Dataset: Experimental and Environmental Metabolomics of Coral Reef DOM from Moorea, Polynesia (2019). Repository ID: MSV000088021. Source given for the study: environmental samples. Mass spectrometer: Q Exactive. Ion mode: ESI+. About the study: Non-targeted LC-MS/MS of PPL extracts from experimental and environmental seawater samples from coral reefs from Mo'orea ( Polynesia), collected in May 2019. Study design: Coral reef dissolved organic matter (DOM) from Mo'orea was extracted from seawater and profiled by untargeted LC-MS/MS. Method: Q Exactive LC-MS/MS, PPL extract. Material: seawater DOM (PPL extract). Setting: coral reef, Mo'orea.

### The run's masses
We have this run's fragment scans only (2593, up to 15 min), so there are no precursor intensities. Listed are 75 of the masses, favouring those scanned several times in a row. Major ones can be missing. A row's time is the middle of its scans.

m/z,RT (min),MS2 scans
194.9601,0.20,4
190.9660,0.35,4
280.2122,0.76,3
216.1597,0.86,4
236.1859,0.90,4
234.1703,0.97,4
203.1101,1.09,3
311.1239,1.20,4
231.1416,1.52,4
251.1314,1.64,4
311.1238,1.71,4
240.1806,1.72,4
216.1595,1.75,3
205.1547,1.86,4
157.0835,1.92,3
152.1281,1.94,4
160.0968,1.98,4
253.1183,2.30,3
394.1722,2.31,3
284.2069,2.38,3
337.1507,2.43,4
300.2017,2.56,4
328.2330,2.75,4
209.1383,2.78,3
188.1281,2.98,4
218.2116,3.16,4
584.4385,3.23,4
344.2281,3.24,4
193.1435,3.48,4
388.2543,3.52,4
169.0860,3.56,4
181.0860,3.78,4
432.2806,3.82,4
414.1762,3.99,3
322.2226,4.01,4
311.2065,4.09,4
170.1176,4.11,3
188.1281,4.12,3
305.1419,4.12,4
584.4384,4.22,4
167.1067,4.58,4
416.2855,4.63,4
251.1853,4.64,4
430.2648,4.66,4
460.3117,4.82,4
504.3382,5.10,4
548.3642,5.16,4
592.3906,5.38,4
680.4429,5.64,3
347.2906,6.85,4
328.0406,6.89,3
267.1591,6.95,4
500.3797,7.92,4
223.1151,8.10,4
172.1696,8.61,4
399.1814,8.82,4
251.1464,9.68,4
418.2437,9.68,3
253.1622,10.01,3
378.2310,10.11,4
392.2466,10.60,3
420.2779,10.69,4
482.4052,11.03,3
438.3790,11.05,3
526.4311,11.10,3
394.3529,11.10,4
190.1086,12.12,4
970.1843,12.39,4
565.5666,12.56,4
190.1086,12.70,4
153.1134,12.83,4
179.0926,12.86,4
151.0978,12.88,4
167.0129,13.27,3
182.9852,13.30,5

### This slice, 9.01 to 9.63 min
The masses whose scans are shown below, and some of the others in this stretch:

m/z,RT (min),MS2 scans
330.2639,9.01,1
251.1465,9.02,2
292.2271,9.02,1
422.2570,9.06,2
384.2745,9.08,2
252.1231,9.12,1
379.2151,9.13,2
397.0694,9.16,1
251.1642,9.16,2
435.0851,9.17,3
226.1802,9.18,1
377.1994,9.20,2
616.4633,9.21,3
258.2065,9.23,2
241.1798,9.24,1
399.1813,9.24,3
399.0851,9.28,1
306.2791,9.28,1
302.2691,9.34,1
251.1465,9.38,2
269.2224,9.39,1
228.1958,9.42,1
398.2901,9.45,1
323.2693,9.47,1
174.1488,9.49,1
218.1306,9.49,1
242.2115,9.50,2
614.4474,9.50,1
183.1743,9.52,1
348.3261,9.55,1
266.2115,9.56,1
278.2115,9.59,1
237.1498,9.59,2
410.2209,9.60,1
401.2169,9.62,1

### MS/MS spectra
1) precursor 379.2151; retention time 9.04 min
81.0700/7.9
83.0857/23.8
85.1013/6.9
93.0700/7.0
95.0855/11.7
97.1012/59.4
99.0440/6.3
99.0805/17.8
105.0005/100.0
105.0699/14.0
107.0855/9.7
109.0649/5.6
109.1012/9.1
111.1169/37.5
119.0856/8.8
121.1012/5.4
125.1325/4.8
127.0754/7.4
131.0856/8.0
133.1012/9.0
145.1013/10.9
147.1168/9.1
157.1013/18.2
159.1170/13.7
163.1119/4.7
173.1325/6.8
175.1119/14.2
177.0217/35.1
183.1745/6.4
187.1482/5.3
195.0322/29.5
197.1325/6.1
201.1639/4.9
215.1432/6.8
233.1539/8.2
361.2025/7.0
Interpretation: Ion C18H35O6S+, likely [M+H]+ of C18H34O6S; structure open.
Fragment ions:
- 81.0700 C6H9+
- 83.0857 C6H11+
- 85.1013 C6H13+
- 93.0700 C7H9+
- 95.0855 C7H11+
- 97.1012 C7H13+
- 99.0440 C5H7O2+
- 99.0805 C6H11O+
- 105.0005 C3H5O2S+
- 105.0699 C8H9+
- 107.0855 C8H11+
- 109.0649 C7H9O+
- 109.1012 C8H13+
- 111.1169 C8H15+
- 119.0856 C9H11+
- 121.1012 C9H13+
- 125.1325 C9H17+
- 127.0754 C7H11O2+
- 131.0856 C10H11+
- 133.1012 C10H13+
- 145.1013 C11H13+
- 147.1168 C11H15+
- 157.1013 C12H13+
- 159.1170 C12H15+
- 163.1119 C11H15O+
- 173.1325 C13H17+
- 175.1119 C12H15O+
- 177.0217 C6H9O4S+
- 183.1745 C12H23O+
- 187.1482 C14H19+
- 195.0322 C6H11O5S+
- 197.1325 C15H17+
- 201.1639 C15H21+
- 215.1432 C15H19O+
- 233.1539 C15H21O2+

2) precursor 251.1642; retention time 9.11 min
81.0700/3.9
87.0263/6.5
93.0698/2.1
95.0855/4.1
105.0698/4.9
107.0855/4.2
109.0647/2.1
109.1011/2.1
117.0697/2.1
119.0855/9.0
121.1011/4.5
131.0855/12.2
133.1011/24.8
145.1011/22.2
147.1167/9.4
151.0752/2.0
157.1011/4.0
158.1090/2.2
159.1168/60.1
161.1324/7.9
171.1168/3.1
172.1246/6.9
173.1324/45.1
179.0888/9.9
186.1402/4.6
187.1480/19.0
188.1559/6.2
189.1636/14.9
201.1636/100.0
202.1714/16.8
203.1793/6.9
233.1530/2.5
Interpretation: Ion formula C15H23O3+; adduct and structure open.
Fragment ions:
- 95.0855 C7H11+
- 105.0698 C8H9+
- 107.0855 C8H11+
- 119.0855 C9H11+
- 121.1011 C9H13+
- 131.0855 C10H11+
- 133.1011 C10H13+
- 145.1011 C11H13+
- 147.1167 C11H15+
- 157.1011 C12H13+
- 159.1168 C12H15+
- 161.1324 C12H17+
- 173.1324 C13H17+
- 187.1480 C14H19+
- 189.1636 C14H21+

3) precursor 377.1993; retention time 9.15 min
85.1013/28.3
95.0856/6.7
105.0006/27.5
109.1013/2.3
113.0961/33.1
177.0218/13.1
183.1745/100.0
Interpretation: Tentative formulas, best first: C18H33O6S+ 0.41. Small ions: 113.0961 C7H13O+, 95.0856 C7H11+, 85.1013 C6H13+.

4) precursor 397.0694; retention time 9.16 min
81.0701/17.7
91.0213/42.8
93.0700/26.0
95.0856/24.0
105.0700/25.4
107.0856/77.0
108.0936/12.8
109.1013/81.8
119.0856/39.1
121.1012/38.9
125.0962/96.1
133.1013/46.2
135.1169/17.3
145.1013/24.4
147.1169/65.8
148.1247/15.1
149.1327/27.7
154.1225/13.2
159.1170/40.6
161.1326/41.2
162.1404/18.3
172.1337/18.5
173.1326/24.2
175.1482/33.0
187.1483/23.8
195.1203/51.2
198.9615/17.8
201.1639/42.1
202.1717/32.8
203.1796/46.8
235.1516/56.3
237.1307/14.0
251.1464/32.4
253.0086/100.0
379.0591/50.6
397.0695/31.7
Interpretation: Tentative formulas, best first: C16H22BrN4OS+ 0.56; C16H17N2O8S+ 0.08. If right, neutral C16H21BrN4OS, [M+H]+. Under C16H22BrN4OS+: fragments: 379.0591 C16H20BrN4S+, 253.0086 C9H10BrN4+, 237.1307 C14H21OS+, 198.9615 C5H4BrN4+, 195.1203 C12H19S+, 187.1483 C14H19+, 175.1482 C13H19+, 173.1326 C13H17+, 161.1326 C12H17+, 159.1170 C12H15+, 154.1225 C9H16NO+, 149.1327 C11H17+, 147.1169 C11H15+, 145.1013 C11H13+, 135.1169 C10H15+, 133.1013 C10H13+, 125.0962 C8H13O+, 121.1012 C9H13+, 119.0856 C9H11+, 109.1013 C8H13+, 107.0856 C8H11+, 105.0700 C8H9+, 95.0856 C7H11+, 93.0700 C7H9+, 91.0213 C3H7OS+, 81.0701 C6H9+. Precursor loses H2O to 379.0591.

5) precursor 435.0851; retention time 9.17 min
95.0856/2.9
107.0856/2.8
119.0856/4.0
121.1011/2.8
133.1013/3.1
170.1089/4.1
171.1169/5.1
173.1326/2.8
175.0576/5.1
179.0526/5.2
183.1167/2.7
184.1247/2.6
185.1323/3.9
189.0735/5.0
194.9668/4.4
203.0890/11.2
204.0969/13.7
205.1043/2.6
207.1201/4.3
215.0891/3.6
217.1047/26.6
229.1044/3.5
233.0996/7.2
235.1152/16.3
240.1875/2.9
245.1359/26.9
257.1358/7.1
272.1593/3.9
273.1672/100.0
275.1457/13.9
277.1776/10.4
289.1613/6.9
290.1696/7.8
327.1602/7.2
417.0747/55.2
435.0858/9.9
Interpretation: Precursor loses H2O to 417.0747. Small ions: 171.1169 C13H15+.

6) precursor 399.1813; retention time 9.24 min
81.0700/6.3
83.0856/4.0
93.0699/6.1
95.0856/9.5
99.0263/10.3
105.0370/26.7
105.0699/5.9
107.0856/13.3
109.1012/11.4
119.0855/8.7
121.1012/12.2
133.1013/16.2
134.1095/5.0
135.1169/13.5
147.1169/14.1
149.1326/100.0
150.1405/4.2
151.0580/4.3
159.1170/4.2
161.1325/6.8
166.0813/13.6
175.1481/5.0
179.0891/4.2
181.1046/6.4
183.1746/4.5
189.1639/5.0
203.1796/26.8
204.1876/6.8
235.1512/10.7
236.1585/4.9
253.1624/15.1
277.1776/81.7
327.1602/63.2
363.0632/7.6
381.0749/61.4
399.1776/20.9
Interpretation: Small ions: 161.1325 C12H17+, 149.1326 C11H17+, 147.1169 C11H15+, 135.1169 C10H15+, 133.1013 C10H13+, 121.1012 C9H13+, 119.0855 C9H11+, 109.1012 C8H13+, 107.0856 C8H11+, 105.0699 C8H9+, 95.0856 C7H11+, 93.0699 C7H9+, 81.0700 C6H9+.

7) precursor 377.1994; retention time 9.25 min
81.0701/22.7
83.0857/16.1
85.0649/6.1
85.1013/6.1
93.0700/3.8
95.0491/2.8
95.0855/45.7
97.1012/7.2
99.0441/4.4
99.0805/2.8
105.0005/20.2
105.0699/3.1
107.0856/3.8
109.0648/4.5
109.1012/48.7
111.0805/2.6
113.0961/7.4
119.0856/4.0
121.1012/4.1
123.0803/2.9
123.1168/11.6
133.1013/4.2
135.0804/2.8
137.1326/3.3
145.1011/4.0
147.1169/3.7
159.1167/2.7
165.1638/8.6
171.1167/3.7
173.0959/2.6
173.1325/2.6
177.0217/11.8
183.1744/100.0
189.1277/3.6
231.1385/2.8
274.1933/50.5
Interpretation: Tentative formulas, best first: C18H33O6S+ 0.32; C20H30N2O3P+ 0.11. Small ions: 165.1638 C12H21+, 123.1168 C9H15+, 113.0961 C7H13O+, 109.1012 C8H13+, 97.1012 C7H13+, 95.0855 C7H11+, 85.1013 C6H13+, 85.0649 C5H9O+, 83.0857 C6H11+, 81.0701 C6H9+.

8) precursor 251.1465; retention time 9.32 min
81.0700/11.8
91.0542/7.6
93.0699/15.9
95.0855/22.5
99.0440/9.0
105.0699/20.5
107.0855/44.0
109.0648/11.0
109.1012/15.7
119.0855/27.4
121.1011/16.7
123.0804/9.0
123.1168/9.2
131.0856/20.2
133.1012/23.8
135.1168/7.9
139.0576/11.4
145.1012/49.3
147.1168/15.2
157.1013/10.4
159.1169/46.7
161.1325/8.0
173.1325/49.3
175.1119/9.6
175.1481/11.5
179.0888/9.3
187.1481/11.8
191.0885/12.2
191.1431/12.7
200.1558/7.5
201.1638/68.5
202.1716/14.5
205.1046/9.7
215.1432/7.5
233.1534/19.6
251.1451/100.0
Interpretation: Tentative composition C15H23OS+. This scan alone may not settle the call.
Fragment ions:
- 81.0700 C6H9+
- 91.0542 C7H7+
- 93.0699 C7H9+
- 95.0855 C7H11+
- 105.0699 C8H9+
- 107.0855 C8H11+
- 109.0648 C7H9O+
- 109.1012 C8H13+
- 119.0855 C9H11+
- 121.1011 C9H13+
- 123.0804 C8H11O+
- 123.1168 C9H15+
- 131.0856 C10H11+
- 133.1012 C10H13+
- 135.1168 C10H15+
- 139.0576 C8H11S+
- 145.1012 C11H13+
- 147.1168 C11H15+
- 157.1013 C12H13+
- 159.1169 C12H15+
- 161.1325 C12H17+
- 173.1325 C13H17+
- 175.1119 C12H15O+
- 175.1481 C13H19+
- 179.0888 C11H15S+
- 187.1481 C14H19+
- 191.0885 C12H15S+
- 191.1431 C13H19O+
- 200.1558 C15H20+•
- 201.1638 C15H21+
- 202.1716 C15H22+•
- 205.1046 C13H17S+
- 215.1432 C15H19O+
- 251.1451 precursor

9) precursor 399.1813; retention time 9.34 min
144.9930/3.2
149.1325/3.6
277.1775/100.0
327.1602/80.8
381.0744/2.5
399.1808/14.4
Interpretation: Not annotated.

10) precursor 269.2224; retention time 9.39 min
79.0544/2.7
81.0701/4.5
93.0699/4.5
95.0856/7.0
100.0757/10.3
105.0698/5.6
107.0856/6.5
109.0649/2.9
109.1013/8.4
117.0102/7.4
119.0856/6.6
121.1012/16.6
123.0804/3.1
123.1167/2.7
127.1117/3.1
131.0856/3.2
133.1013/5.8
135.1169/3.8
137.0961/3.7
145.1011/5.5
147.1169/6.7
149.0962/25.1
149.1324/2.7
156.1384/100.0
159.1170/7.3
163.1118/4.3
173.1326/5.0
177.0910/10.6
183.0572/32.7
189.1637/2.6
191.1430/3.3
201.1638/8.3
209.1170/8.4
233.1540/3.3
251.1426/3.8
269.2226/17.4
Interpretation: Ion formula C15H29N2O2+; adduct and structure open. This ion alone may not settle the call.
Fragment ions:
- 81.0701 C6H9+
- 93.0699 C7H9+
- 95.0856 C7H11+
- 100.0757 C5H10NO+
- 105.0698 C8H9+
- 107.0856 C8H11+
- 109.1013 C8H13+
- 119.0856 C9H11+
- 121.1012 C9H13+
- 133.1013 C10H13+
- 145.1011 C11H13+
- 147.1169 C11H15+
- 156.1384 C9H18NO+
- 159.1170 C12H15+
- 173.1326 C13H17+
- 269.2226 precursor

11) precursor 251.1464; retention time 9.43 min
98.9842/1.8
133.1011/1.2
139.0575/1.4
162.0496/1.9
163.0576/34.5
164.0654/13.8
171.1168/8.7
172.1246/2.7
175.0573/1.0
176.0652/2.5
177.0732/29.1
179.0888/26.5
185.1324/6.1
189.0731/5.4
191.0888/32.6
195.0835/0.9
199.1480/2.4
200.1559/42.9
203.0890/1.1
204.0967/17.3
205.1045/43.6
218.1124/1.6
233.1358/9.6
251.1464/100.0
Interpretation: Tentative composition C15H23OS+.
Fragment ions:
- 163.0576 C10H11S+
- 164.0654 C10H12S+•
- 171.1168 C13H15+
- 177.0732 C11H13S+
- 179.0888 C11H15S+
- 185.1324 C14H17+
- 189.0731 C12H13S+
- 191.0888 C12H15S+
- 199.1480 C15H19+
- 200.1559 C15H20+•
- 204.0967 C13H16S+•
- 205.1045 C13H17S+
- 233.1358 C15H21S+
- 251.1464 precursor

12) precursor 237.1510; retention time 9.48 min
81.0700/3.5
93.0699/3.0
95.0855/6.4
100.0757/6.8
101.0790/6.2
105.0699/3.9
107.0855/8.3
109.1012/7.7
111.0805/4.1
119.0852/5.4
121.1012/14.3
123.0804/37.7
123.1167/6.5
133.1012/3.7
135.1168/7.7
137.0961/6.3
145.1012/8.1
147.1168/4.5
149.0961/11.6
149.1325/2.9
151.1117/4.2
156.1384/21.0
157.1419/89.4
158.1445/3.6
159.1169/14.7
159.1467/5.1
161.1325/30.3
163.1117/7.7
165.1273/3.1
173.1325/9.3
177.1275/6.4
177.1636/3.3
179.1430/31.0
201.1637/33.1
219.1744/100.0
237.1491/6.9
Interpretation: Tentative composition C14H21O3+. Some main peaks are unassigned, so the spectrum may be mixed.

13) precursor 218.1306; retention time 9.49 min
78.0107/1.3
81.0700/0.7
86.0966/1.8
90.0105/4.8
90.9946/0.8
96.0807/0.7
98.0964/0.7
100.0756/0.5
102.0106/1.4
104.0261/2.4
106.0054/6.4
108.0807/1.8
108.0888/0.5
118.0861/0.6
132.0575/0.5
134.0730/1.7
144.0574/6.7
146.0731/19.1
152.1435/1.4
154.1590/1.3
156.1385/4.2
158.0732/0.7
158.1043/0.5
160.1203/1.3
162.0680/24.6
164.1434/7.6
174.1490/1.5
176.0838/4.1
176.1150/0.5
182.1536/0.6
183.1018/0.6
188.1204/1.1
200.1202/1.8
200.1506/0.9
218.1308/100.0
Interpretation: Ion C11H21ClNO+, likely [M+H]+ of C11H20ClNO; structure open.
Fragment ions:
- 78.0107 C2H5ClN+
- 86.0966 C5H12N+
- 90.0105 C3H5ClN+
- 102.0106 C4H5ClN+
- 104.0261 C4H7ClN+
- 106.0054 C3H5ClNO+
- 108.0807 C7H10N+
- 134.0730 C6H13ClN+
- 144.0574 C7H11ClN+
- 146.0731 C7H13ClN+
- 152.1435 C10H18N+
- 154.1590 C10H20N+
- 156.1385 C9H18NO+
- 162.0680 C7H13ClNO+
- 164.1434 C11H18N+
- 176.0838 C8H15ClNO+
- 188.1204 C10H19ClN+
- 200.1202 C11H19ClN+
- 218.1308 precursor
Ranked candidates for C11H20ClNO [M+H]+:
- CCCCN(C=C(Cl)C=O)CCCC (in silico): 0.17
- something else: 0.83

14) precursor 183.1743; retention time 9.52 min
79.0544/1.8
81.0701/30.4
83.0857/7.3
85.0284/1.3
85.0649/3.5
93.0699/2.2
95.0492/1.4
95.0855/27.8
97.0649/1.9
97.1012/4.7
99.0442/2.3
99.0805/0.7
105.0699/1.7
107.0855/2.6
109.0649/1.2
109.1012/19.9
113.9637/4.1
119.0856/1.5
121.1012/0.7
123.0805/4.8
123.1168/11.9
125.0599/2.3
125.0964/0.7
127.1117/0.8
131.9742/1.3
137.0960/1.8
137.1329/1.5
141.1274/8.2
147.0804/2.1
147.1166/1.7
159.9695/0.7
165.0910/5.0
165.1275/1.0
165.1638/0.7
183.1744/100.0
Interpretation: Ion C12H23O+, likely [M+H]+ of C12H22O; structure open.
Fragment ions:
- 79.0544 C6H7+
- 81.0701 C6H9+
- 83.0857 C6H11+
- 85.0649 C5H9O+
- 93.0699 C7H9+
- 95.0855 C7H11+
- 97.0649 C6H9O+
- 97.1012 C7H13+
- 109.1012 C8H13+
- 123.1168 C9H15+
- 137.1329 C10H17+
- 141.1274 C9H17O+
- 183.1744 precursor

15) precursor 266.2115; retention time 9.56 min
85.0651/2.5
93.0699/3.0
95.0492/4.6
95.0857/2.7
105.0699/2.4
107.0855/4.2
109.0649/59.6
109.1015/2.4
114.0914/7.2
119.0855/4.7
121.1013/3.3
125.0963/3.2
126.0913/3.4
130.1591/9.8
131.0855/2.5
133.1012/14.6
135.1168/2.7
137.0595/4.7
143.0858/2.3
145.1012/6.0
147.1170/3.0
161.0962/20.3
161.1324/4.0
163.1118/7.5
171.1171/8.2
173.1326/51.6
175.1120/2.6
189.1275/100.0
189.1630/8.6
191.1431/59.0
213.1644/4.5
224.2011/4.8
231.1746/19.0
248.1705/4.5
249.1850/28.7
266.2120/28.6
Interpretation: Ion formula C16H28NO2+; adduct and structure open.
Fragment ions:
- 95.0492 C6H7O+
- 107.0855 C8H11+
- 109.0649 C7H9O+
- 119.0855 C9H11+
- 133.1012 C10H13+
- 137.0595 C8H9O2+
- 145.1012 C11H13+
- 163.1118 C11H15O+
- 171.1171 C13H15+
- 173.1326 C13H17+
- 189.1275 C13H17O+
- 189.1630 C14H21+
- 191.1431 C13H19O+
- 213.1644 C16H21+
- 224.2011 C14H26NO+
- 231.1746 C16H23O+
- 249.1850 C16H25O2+
- 266.2120 precursor

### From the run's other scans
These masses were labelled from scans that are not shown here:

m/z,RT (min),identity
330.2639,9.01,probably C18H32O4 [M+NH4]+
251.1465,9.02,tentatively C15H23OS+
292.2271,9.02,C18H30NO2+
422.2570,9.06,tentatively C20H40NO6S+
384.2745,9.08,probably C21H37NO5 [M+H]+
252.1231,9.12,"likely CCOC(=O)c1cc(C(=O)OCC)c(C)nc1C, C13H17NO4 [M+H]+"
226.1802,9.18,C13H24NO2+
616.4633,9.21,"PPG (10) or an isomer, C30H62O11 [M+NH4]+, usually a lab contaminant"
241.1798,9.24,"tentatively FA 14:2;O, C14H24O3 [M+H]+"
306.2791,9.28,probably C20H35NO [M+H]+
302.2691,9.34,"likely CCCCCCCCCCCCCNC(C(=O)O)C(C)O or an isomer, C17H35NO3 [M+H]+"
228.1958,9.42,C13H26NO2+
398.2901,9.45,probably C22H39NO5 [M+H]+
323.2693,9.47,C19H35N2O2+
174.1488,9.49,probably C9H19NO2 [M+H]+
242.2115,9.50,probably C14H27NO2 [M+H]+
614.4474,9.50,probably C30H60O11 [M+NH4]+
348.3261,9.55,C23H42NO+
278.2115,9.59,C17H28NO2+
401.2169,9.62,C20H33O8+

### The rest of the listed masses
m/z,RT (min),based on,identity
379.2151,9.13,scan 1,probably C18H34O6S [M+H]+
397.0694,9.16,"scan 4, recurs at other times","not assigned (perhaps background, or a peak's tail)"
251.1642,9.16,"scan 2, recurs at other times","C15H23O3+ (perhaps background, or a peak's tail)"
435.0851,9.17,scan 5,not assigned
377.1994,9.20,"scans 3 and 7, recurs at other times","not assigned (perhaps background, or a peak's tail)"
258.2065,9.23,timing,probably [M+NH4]+ of the molecule that gives 241.1798 (tentatively FA 14:2;O)
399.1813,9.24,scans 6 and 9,not assigned
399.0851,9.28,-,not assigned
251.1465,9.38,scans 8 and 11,tentatively C15H23OS+
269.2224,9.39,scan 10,probably C15H29N2O2+
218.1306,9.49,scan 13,probably C11H20ClNO [M+H]+
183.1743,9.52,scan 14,probably C12H22O [M+H]+
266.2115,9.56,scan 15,C16H28NO2+
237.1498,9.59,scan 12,tentatively C14H21O3+ (the spectrum may be mixed)
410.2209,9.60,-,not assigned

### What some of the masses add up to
- At 9.24 min, 2 masses probably come from one molecule, tentatively FA 14:2;O (C14H24O3): 241.1798 [M+H]+ and 258.2065 [M+NH4]+.